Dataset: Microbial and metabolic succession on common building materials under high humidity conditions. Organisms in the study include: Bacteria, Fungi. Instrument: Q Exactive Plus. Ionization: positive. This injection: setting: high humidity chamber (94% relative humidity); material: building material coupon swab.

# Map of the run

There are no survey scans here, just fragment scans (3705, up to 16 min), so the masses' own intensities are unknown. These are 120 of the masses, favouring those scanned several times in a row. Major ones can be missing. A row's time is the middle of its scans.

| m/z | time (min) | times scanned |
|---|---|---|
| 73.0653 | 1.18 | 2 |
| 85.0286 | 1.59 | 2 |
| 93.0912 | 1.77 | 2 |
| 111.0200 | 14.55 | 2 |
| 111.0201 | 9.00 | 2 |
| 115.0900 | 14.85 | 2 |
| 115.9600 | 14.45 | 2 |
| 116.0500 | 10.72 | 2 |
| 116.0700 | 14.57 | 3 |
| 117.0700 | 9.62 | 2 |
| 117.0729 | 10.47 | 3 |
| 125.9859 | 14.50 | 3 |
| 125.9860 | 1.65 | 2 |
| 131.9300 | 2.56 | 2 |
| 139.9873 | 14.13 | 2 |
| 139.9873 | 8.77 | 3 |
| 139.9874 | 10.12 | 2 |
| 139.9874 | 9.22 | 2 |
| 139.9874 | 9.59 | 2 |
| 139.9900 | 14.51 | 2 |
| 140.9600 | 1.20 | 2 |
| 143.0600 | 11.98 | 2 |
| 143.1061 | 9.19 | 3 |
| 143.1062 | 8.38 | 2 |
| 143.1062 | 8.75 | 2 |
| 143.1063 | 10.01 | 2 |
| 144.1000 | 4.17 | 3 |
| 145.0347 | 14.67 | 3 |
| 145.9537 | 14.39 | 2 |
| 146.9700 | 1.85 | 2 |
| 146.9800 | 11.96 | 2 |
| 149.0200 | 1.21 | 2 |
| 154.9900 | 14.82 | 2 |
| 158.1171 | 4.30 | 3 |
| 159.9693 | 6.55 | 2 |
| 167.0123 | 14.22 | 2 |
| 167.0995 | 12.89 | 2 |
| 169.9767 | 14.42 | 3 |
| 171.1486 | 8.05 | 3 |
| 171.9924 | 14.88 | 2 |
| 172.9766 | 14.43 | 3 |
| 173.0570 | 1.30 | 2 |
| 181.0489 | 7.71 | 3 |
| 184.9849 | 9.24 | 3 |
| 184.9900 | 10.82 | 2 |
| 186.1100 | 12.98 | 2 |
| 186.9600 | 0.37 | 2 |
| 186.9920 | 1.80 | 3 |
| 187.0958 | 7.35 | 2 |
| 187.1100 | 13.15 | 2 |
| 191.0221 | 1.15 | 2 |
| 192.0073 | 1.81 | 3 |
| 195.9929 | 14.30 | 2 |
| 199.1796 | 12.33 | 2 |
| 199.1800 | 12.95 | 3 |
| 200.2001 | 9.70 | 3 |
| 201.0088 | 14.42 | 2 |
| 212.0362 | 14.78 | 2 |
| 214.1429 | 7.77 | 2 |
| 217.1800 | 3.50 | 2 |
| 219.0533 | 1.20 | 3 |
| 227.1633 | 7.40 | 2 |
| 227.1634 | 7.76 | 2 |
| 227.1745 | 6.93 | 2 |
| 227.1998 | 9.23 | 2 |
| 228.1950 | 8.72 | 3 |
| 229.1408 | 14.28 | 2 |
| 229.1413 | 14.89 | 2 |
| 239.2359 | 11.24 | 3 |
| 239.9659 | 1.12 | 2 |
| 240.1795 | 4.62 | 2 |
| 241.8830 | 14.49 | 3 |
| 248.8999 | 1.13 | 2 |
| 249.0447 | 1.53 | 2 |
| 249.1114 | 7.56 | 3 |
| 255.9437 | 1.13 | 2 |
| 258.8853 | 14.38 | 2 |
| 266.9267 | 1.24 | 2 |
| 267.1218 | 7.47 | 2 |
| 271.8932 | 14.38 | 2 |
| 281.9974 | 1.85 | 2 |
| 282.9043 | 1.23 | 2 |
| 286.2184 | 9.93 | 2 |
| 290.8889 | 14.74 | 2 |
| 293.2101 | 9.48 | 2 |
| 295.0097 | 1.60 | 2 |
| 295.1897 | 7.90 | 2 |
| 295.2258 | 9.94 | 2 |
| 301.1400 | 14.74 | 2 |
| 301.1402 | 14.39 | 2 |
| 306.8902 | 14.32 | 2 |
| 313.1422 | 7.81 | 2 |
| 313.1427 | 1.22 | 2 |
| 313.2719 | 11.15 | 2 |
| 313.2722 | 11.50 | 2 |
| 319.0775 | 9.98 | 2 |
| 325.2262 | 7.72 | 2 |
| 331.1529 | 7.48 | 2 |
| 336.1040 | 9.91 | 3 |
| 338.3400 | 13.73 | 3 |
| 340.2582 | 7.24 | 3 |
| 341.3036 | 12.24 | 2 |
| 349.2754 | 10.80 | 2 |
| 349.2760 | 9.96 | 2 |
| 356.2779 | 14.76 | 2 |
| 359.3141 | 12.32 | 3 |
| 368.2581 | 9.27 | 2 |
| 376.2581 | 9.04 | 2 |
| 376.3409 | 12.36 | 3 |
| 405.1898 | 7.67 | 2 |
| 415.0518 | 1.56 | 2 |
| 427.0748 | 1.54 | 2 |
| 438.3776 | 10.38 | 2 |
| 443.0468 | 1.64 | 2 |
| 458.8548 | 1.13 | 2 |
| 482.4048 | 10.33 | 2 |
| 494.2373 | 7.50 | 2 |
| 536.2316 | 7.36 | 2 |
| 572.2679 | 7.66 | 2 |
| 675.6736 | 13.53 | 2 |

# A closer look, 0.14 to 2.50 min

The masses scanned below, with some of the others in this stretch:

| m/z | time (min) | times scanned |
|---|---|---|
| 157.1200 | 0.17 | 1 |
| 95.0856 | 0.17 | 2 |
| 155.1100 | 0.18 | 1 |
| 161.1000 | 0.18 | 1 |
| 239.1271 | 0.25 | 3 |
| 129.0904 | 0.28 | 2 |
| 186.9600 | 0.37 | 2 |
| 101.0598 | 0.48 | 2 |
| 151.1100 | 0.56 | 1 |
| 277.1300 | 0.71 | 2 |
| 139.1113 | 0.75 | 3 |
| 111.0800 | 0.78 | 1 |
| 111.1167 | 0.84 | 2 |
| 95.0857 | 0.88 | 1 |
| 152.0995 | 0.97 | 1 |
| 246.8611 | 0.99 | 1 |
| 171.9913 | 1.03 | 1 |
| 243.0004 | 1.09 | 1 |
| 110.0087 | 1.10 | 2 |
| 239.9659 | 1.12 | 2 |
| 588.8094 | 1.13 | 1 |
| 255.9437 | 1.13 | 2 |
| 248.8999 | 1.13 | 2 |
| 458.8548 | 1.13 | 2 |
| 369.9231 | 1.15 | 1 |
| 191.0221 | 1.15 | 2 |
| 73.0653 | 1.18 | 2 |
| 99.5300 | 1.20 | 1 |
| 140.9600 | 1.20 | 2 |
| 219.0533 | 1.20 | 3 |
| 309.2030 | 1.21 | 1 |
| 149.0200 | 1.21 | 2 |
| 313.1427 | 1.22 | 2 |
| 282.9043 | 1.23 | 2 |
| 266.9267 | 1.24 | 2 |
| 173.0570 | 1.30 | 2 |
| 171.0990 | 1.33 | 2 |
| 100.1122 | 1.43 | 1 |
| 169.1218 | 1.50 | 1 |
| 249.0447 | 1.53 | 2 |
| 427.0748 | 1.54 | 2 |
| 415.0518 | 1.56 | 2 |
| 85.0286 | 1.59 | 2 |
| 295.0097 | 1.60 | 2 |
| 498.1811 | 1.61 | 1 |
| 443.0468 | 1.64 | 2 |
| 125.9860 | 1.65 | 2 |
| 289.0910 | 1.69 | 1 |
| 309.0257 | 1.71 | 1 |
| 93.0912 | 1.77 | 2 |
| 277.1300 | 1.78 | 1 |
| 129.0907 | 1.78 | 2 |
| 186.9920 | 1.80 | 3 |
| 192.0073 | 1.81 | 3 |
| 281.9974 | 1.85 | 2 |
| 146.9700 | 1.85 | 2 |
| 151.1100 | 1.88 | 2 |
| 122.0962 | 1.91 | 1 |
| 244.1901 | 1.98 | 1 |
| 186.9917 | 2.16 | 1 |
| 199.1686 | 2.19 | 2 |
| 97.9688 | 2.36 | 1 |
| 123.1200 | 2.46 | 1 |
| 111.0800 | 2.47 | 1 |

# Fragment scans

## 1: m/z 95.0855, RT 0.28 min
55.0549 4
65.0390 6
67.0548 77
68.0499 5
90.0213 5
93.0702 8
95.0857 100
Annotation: Ion formula C7H11+; adduct and structure open.
Peak formulas, by exact mass:
  95.0857 precursor
  67.0548 C5H7+ (C2H4 lost)
  65.0390 C5H5+ (C2H6 lost)
  55.0549 C4H7+ (C3H4 lost)

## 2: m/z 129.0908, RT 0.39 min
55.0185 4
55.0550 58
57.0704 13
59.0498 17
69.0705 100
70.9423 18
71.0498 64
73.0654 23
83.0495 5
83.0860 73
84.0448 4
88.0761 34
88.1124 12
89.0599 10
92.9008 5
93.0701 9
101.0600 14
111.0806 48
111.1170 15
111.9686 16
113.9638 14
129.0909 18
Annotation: Likely formula C7H12O2 ([M+H]+, ion C7H13O2+).
Peak formulas, by exact mass:
  129.0909 precursor
  111.0806 C7H11O+ (H2O lost)
  101.0600 C5H9O2+ (C2H4 lost)
  93.0701 C7H9+ (2 H2O lost)
  83.0860 C6H11+ (CH2O2 lost)
  83.0495 C5H7O+ (C2H6O lost)
  73.0654 C4H9O+ (C3H4O lost)
  71.0498 C4H7O+ (C3H6O lost)
  69.0705 C5H9+ (C2H4O2 lost)
  59.0498 C3H7O+ (C4H6O lost)
  57.0704 C4H9+ (C3H4O2 lost)
  55.0550 C4H7+ (C3H6O2 lost)
  55.0185 C3H3O+ (C4H10O lost)

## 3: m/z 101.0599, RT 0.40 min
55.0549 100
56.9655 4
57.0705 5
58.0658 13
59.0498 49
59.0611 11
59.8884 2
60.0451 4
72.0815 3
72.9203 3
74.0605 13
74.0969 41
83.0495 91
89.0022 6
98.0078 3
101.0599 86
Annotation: Ion formula C5H9O2+; adduct and structure open. Possibly formed in the source.
Peak formulas, by exact mass:
  101.0599 precursor
  83.0495 C5H7O+ (H2O lost)
  59.0498 C3H7O+ (C2H2O lost)
  57.0705 C4H9+ (CO2 lost)
  55.0549 C4H7+ (CH2O2 lost)

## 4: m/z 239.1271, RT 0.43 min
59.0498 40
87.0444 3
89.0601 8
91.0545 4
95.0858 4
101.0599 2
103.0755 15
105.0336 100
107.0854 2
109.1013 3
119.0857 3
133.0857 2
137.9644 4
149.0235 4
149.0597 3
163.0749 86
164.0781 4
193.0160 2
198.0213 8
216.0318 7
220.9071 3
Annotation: Likely formula C13H18O4 ([M+H]+, ion C13H19O4+).
Candidates for C13H18O4 [M+H]+, with the chance of each:
  2-[2-(2-methoxyethoxy)ethoxy]-1-phenylethanone, COCCOCCOCC(=O)c1ccccc1 0.14
  1-(2-hydroxypropoxy)propan-2-yl benzoate, CC(O)COCC(C)OC(=O)c1ccccc1 0.09
  other 0.77
Peak formulas, by exact mass:
  163.0749 C10H11O2+ (C3H8O2 lost)
  105.0336 C7H5O+ (C6H14O3 lost)
  103.0755 C5H11O2+ (C8H8O2 lost)
  89.0601 C4H9O2+ (C9H10O2 lost)
  59.0498 C3H7O+ (C10H12O3 lost)

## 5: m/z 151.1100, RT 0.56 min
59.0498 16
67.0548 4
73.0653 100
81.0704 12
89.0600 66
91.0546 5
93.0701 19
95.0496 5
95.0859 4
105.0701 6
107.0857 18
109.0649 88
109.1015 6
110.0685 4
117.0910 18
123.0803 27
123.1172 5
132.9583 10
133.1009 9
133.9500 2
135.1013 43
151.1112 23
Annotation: Ion formula C10H15O+; adduct and structure open.
Peak formulas, by exact mass:
  151.1112 precursor
  133.1009 C10H13+ (H2O lost)
  123.1172 C9H15+ (CO lost)
  123.0803 C8H11O+ (C2H4 lost)
  109.1015 C8H13+ (C2H2O lost)
  109.0649 C7H9O+ (C3H6 lost)
  107.0857 C8H11+ (C2H4O lost)
  105.0701 C8H9+ (C2H6O lost)
  95.0859 C7H11+ (C3H4O lost)
  95.0496 C6H7O+ (C4H8 lost)
  93.0701 C7H9+ (C3H6O lost)
  91.0546 C7H7+ (C3H8O lost)
  81.0704 C6H9+ (C4H6O lost)
  73.0653 C4H9O+ (C6H6 lost)
  67.0548 C5H7+ (C5H8O lost)
  59.0498 C3H7O+ (C7H8 lost)

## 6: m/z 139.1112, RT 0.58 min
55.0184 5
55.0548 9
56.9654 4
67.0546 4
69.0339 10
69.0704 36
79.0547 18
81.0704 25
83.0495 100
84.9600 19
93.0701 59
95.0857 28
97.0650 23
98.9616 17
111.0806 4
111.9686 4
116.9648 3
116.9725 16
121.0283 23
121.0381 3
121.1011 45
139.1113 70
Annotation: Ion formula C9H15O+; adduct and structure open.
Peak formulas, by exact mass:
  139.1113 precursor
  121.1011 C9H13+ (H2O lost)
  111.0806 C7H11O+ (C2H4 lost)
  97.0650 C6H9O+ (C3H6 lost)
  95.0857 C7H11+ (C2H4O lost)
  93.0701 C7H9+ (C2H6O lost)
  83.0495 C5H7O+ (C4H8 lost)
  81.0704 C6H9+ (C3H6O lost)
  79.0547 C6H7+ (C3H8O lost)
  69.0704 C5H9+ (C4H6O lost)
  69.0339 C4H5O+ (C5H10 lost)
  55.0548 C4H7+ (C5H8O lost)
  55.0184 C3H3O+ (C6H12 lost)

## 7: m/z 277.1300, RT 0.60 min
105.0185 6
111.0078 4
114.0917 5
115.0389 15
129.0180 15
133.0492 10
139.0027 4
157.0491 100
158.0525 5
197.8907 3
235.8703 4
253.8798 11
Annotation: Neutral formula C12H20O7 ([M+H]+); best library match Triethyl citrate, SMILES CCOC(=O)CC(O)(CC(=O)OCC)C(=O)OCC.
Peak formulas, by exact mass:
  157.0491 C7H9O4+ (C5H12O3 lost)
  133.0492 C5H9O4+ (C7H12O3 lost)
  129.0180 C5H5O4+ (C7H16O3 lost)
  115.0389 C5H7O3+ (C7H14O4 lost)
  111.0078 C5H3O3+
  105.0185 C3H5O4+ (C9H16O3 lost)

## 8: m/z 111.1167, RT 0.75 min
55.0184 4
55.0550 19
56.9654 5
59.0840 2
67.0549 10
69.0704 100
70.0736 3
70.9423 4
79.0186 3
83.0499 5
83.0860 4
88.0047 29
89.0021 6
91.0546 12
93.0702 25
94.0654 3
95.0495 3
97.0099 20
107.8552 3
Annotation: Ion formula C8H15+; adduct and structure open.
Peak formulas, by exact mass:
  69.0704 C5H9+ (C3H6 lost)
  67.0549 C5H7+ (C3H8 lost)
  55.0550 C4H7+ (C4H8 lost)

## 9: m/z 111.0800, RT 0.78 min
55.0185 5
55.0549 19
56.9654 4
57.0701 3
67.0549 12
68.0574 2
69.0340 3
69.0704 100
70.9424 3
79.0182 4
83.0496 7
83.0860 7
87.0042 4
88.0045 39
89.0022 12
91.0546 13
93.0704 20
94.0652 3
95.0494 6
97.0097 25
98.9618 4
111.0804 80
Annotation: Ion formula C7H11O+; adduct and structure open.
Peak formulas, by exact mass:
  111.0804 precursor
  95.0494 C6H7O+ (CH4 lost)
  93.0704 C7H9+ (H2O lost)
  83.0860 C6H11+ (CO lost)
  83.0496 C5H7O+ (C2H4 lost)
  69.0704 C5H9+ (C2H2O lost)
  67.0549 C5H7+ (C2H4O lost)
  55.0549 C4H7+ (C3H4O lost)
  55.0185 C3H3O+ (C4H8 lost)

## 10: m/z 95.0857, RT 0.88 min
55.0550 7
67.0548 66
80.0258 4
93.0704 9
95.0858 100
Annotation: Ion formula C7H11+; adduct and structure open.
Peak formulas, by exact mass:
  95.0858 precursor
  67.0548 C5H7+ (C2H4 lost)
  55.0550 C4H7+ (C3H4 lost)

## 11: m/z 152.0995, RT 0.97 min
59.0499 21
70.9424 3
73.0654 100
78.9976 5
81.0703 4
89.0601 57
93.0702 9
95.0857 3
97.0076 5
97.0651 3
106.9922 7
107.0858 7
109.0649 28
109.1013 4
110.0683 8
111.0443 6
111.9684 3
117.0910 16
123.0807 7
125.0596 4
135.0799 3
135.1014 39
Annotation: Likely formula C6H14O4 ([M+H]+, ion C6H15O4+). Class: Organooxygen compounds. The selected precursor is its M+1 isotope peak.

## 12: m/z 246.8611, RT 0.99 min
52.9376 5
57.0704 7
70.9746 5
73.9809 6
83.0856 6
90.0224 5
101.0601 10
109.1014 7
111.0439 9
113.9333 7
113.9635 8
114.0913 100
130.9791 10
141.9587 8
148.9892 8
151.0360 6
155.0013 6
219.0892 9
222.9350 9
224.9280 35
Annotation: No formula scored well. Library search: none.

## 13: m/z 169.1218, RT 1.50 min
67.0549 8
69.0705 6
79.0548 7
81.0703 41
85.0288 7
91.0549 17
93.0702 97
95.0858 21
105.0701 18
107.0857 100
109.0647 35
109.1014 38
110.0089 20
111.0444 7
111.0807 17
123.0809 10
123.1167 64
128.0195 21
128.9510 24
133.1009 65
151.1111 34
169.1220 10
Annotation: Likely formula C10H16O2 ([M+H]+, ion C10H17O2+).
Peak formulas, by exact mass:
  169.1220 precursor
  151.1111 C10H15O+ (H2O lost)
  133.1009 C10H13+ (2 H2O lost)
  123.1167 C9H15+ (CH2O2 lost)
  123.0809 C8H11O+ (C2H6O lost)
  111.0807 C7H11O+ (C3H6O lost)
  111.0444 C6H7O2+ (C4H10 lost)
  109.1014 C8H13+ (C2H4O2 lost)
  109.0647 C7H9O+ (C3H8O lost)
  107.0857 C8H11+ (C2H6O2 lost)
  105.0701 C8H9+
  95.0858 C7H11+ (C3H6O2 lost)
  93.0702 C7H9+ (C3H8O2 lost)
  91.0549 C7H7+
  85.0288 C4H5O2+ (C6H12 lost)
  81.0703 C6H9+ (C4H8O2 lost)
  79.0548 C6H7+ (C4H10O2 lost)
  69.0705 C5H9+ (C5H8O2 lost)
  67.0549 C5H7+ (C5H10O2 lost)

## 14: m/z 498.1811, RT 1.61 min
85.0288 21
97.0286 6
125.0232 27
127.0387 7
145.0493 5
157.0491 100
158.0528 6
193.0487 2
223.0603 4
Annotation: Likely formula C19H28O14 ([M+NH4]+, ion C19H32NO14+).
Candidates for C19H28O14 [M+NH4]+, with the chance of each:
  COc1cc(OC2OC(COC3OC(CO)C(O)C(O)C3O)C(O)C(O)C2O)cc(O)c1O (in silico) 0.09
  COc1c(O)cc(OC2OC(COC3OC(CO)C(O)C(O)C3O)C(O)C(O)C2O)cc1O (in silico) 0.04
  other 0.87
Peak formulas, by exact mass:
  223.0603 C11H11O5+
  157.0491 C7H9O4+
  145.0493 C6H9O4+
  127.0387 C6H7O3+
  125.0232 C6H5O3+
  97.0286 C5H5O2+
  85.0288 C4H5O2+

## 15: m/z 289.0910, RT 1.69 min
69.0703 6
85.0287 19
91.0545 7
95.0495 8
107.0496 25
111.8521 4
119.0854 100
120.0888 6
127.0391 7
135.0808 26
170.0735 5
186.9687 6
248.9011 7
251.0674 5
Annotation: Likely formula C12H16O8 ([M+H]+, ion C12H17O8+).
Peak formulas, by exact mass:
  135.0808 C9H11O+ (C3H6O7 lost)
  127.0391 C6H7O3+ (C6H10O5 lost)
  119.0854 C9H11+ (C3H6O8 lost)
  107.0496 C7H7O+ (C5H10O7 lost)
  95.0495 C6H7O+ (C6H10O7 lost)
  91.0545 C7H7+ (C5H10O8 lost)
  85.0287 C4H5O2+
  69.0703 C5H9+

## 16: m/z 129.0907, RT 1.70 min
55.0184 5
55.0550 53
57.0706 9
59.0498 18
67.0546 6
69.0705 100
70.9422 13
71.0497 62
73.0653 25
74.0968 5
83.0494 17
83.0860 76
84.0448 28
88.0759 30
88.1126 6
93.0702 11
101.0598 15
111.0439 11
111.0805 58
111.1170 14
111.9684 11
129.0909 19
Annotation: Likely formula C7H12O2 ([M+H]+, ion C7H13O2+).
Peak formulas, by exact mass:
  129.0909 precursor
  111.0805 C7H11O+ (H2O lost)
  101.0598 C5H9O2+ (C2H4 lost)
  93.0702 C7H9+ (2 H2O lost)
  83.0860 C6H11+ (CH2O2 lost)
  83.0494 C5H7O+ (C2H6O lost)
  73.0653 C4H9O+ (C3H4O lost)
  71.0497 C4H7O+ (C3H6O lost)
  69.0705 C5H9+ (C2H4O2 lost)
  67.0546 C5H7+ (C2H6O2 lost)
  59.0498 C3H7O+ (C4H6O lost)
  57.0706 C4H9+ (C3H4O2 lost)
  55.0550 C4H7+ (C3H6O2 lost)
  55.0184 C3H3O+ (C4H10O lost)

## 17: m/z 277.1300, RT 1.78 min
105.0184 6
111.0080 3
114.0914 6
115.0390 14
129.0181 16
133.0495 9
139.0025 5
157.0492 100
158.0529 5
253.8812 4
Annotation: Level 2: Triethyl citrate | C12H20O7 | [M+H]+ | CCOC(=O)CC(O)(CC(=O)OCC)C(=O)OCC. Belongs to Organic acids and derivatives / Carboxylic acids and derivatives.
Peak formulas, by exact mass:
  157.0492 C7H9O4+ (C5H12O3 lost)
  133.0495 C5H9O4+ (C7H12O3 lost)
  129.0181 C5H5O4+ (C7H16O3 lost)
  115.0390 C5H7O3+ (C7H14O4 lost)
  111.0080 C5H3O3+
  105.0184 C3H5O4+ (C9H16O3 lost)

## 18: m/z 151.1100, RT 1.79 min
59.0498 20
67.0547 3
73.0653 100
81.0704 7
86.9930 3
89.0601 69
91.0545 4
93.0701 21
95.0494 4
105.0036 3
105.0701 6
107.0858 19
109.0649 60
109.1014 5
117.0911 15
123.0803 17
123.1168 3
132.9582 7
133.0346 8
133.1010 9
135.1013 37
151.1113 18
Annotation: Ion formula C10H15O+; adduct and structure open.
Peak formulas, by exact mass:
  151.1113 precursor
  133.1010 C10H13+ (H2O lost)
  123.0803 C8H11O+ (C2H4 lost)
  109.1014 C8H13+ (C2H2O lost)
  109.0649 C7H9O+ (C3H6 lost)
  107.0858 C8H11+ (C2H4O lost)
  105.0701 C8H9+ (C2H6O lost)
  93.0701 C7H9+ (C3H6O lost)
  81.0704 C6H9+ (C4H6O lost)
  73.0653 C4H9O+ (C6H6 lost)
  59.0498 C3H7O+ (C7H8 lost)

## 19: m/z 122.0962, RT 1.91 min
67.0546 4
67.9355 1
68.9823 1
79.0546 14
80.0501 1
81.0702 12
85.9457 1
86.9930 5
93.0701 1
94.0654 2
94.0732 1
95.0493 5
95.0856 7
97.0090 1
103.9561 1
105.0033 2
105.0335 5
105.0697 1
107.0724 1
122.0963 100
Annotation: Ion formula C8H12N+; adduct and structure open.
Peak formulas, by exact mass:
  122.0963 precursor
  105.0697 C8H9+ (NH3 lost)
  95.0856 C7H11+ (HCN lost)
  94.0654 C6H8N+ (C2H4 lost)
  93.0701 C7H9+ (CH3N lost)
  81.0702 C6H9+ (C2H3N lost)
  80.0501 C5H6N+ (C3H6 lost)
  79.0546 C6H7+ (C2H5N lost)
  67.0546 C5H7+ (C3H5N lost)

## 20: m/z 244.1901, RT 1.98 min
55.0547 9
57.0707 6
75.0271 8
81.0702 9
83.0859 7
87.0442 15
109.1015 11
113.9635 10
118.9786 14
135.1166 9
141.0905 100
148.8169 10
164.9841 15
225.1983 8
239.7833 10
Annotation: Ion formula C13H26NO3+; adduct and structure open.
Peak formulas, by exact mass:
  141.0905 C8H13O2+ (C5H13NO lost)
  135.1166 C10H15+
  109.1015 C8H13+ (C5H13NO3 lost)
  87.0442 C4H7O2+ (C9H19NO lost)
  83.0859 C6H11+ (C7H15NO3 lost)
  81.0702 C6H9+ (C7H17NO3 lost)
  57.0707 C4H9+ (C9H17NO3 lost)
  55.0547 C4H7+ (C9H19NO3 lost)

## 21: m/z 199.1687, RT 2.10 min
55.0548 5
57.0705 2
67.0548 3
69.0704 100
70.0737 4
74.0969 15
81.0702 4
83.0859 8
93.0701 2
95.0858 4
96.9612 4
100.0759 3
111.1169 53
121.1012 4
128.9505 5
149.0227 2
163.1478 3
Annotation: Likely formula C12H22O2 ([M+H]+, ion C12H23O2+).
Peak formulas, by exact mass:
  111.1169 C8H15+ (C4H8O2 lost)
  95.0858 C7H11+ (C5H12O2 lost)
  83.0859 C6H11+ (C6H12O2 lost)
  81.0702 C6H9+ (C6H14O2 lost)
  69.0704 C5H9+ (C7H14O2 lost)
  55.0548 C4H7+ (C8H16O2 lost)

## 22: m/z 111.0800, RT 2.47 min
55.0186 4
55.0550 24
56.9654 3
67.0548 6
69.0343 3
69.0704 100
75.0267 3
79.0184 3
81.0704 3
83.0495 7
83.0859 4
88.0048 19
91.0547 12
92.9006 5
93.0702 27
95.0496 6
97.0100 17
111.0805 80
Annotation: Ion formula C7H11O+; adduct and structure open.
Peak formulas, by exact mass:
  111.0805 precursor
  95.0496 C6H7O+ (CH4 lost)
  93.0702 C7H9+ (H2O lost)
  83.0495 C5H7O+ (C2H4 lost)
  69.0704 C5H9+ (C2H2O lost)
  67.0548 C5H7+ (C2H4O lost)
  55.0550 C4H7+ (C3H4O lost)
  55.0186 C3H3O+ (C4H8 lost)

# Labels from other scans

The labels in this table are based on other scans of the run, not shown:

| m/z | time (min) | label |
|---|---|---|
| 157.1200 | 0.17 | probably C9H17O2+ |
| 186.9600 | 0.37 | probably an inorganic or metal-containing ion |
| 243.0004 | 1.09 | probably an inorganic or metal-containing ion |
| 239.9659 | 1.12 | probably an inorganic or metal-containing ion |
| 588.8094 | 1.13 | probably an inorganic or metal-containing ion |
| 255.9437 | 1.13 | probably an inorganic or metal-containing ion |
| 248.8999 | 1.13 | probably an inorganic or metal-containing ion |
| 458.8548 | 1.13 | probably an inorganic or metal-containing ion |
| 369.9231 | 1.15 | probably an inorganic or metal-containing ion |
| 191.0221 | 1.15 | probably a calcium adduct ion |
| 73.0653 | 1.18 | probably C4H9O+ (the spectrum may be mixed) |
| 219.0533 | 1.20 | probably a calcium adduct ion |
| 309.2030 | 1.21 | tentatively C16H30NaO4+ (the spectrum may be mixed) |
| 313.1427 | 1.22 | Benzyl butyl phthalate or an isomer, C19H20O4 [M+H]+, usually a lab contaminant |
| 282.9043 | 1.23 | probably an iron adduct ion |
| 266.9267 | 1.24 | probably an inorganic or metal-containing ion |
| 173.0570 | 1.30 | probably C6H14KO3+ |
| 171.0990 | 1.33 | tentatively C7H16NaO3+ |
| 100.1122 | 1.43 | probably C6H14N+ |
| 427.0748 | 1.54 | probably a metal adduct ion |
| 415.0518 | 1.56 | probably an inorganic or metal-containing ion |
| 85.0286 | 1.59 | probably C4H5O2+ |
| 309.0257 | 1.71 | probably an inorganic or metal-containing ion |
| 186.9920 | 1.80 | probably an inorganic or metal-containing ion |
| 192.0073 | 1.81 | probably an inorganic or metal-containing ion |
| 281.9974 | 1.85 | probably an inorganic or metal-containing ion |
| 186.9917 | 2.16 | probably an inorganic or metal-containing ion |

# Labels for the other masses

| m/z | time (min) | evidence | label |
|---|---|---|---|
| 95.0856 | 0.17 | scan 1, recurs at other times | C7H11+ (perhaps background, or a peak's tail) |
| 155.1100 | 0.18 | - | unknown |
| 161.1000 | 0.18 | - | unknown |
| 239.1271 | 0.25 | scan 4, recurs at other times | probably C13H18O4 [M+H]+ (perhaps background, or a peak's tail) |
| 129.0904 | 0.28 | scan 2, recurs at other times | probably C7H12O2 [M+H]+ (perhaps background, or a peak's tail) |
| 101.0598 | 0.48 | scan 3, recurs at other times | C5H9O2+ (perhaps background, or a peak's tail) |
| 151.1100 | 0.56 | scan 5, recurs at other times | C10H15O+ (perhaps background, or a peak's tail) |
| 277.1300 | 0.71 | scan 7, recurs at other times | putatively Triethyl citrate, C12H20O7 [M+H]+, usually a lab contaminant (perhaps background, or a peak's tail) |
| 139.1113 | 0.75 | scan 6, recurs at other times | C9H15O+ (perhaps background, or a peak's tail) |
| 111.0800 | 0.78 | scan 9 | C7H11O+ |
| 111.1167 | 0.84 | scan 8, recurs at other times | C8H15+ (perhaps background, or a peak's tail) |
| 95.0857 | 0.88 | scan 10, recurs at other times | C7H11+ (perhaps background, or a peak's tail) |
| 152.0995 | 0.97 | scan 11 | perhaps an isotope peak of C6H15O4+ |
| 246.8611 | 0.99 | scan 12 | unknown |
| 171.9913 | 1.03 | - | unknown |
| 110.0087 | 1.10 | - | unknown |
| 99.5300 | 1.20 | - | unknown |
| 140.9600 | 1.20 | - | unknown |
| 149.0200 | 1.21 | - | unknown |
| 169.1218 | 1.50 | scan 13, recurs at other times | probably C10H16O2 [M+H]+ (perhaps background, or a peak's tail) |
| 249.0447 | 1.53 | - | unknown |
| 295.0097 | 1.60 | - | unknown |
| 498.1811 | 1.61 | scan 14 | probably C19H28O14 [M+NH4]+ |
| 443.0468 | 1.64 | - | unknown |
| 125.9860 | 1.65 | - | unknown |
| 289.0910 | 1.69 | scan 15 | probably C12H16O8 [M+H]+ |
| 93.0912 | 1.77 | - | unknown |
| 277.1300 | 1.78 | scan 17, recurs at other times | putatively Triethyl citrate, C12H20O7 [M+H]+, usually a lab contaminant (perhaps background, or a peak's tail) |
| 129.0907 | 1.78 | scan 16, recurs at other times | probably C7H12O2 [M+H]+ (perhaps background, or a peak's tail) |
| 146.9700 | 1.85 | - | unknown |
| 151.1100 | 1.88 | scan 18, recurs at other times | C10H15O+ (perhaps background, or a peak's tail) |
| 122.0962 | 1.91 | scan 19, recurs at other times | C8H12N+ (perhaps background, or a peak's tail) |
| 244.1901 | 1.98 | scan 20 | C13H26NO3+ |
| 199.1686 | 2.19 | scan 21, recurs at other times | probably C12H22O2 [M+H]+ (perhaps background, or a peak's tail) |
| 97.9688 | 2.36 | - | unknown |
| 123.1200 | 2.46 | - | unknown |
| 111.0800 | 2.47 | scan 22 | C7H11O+ |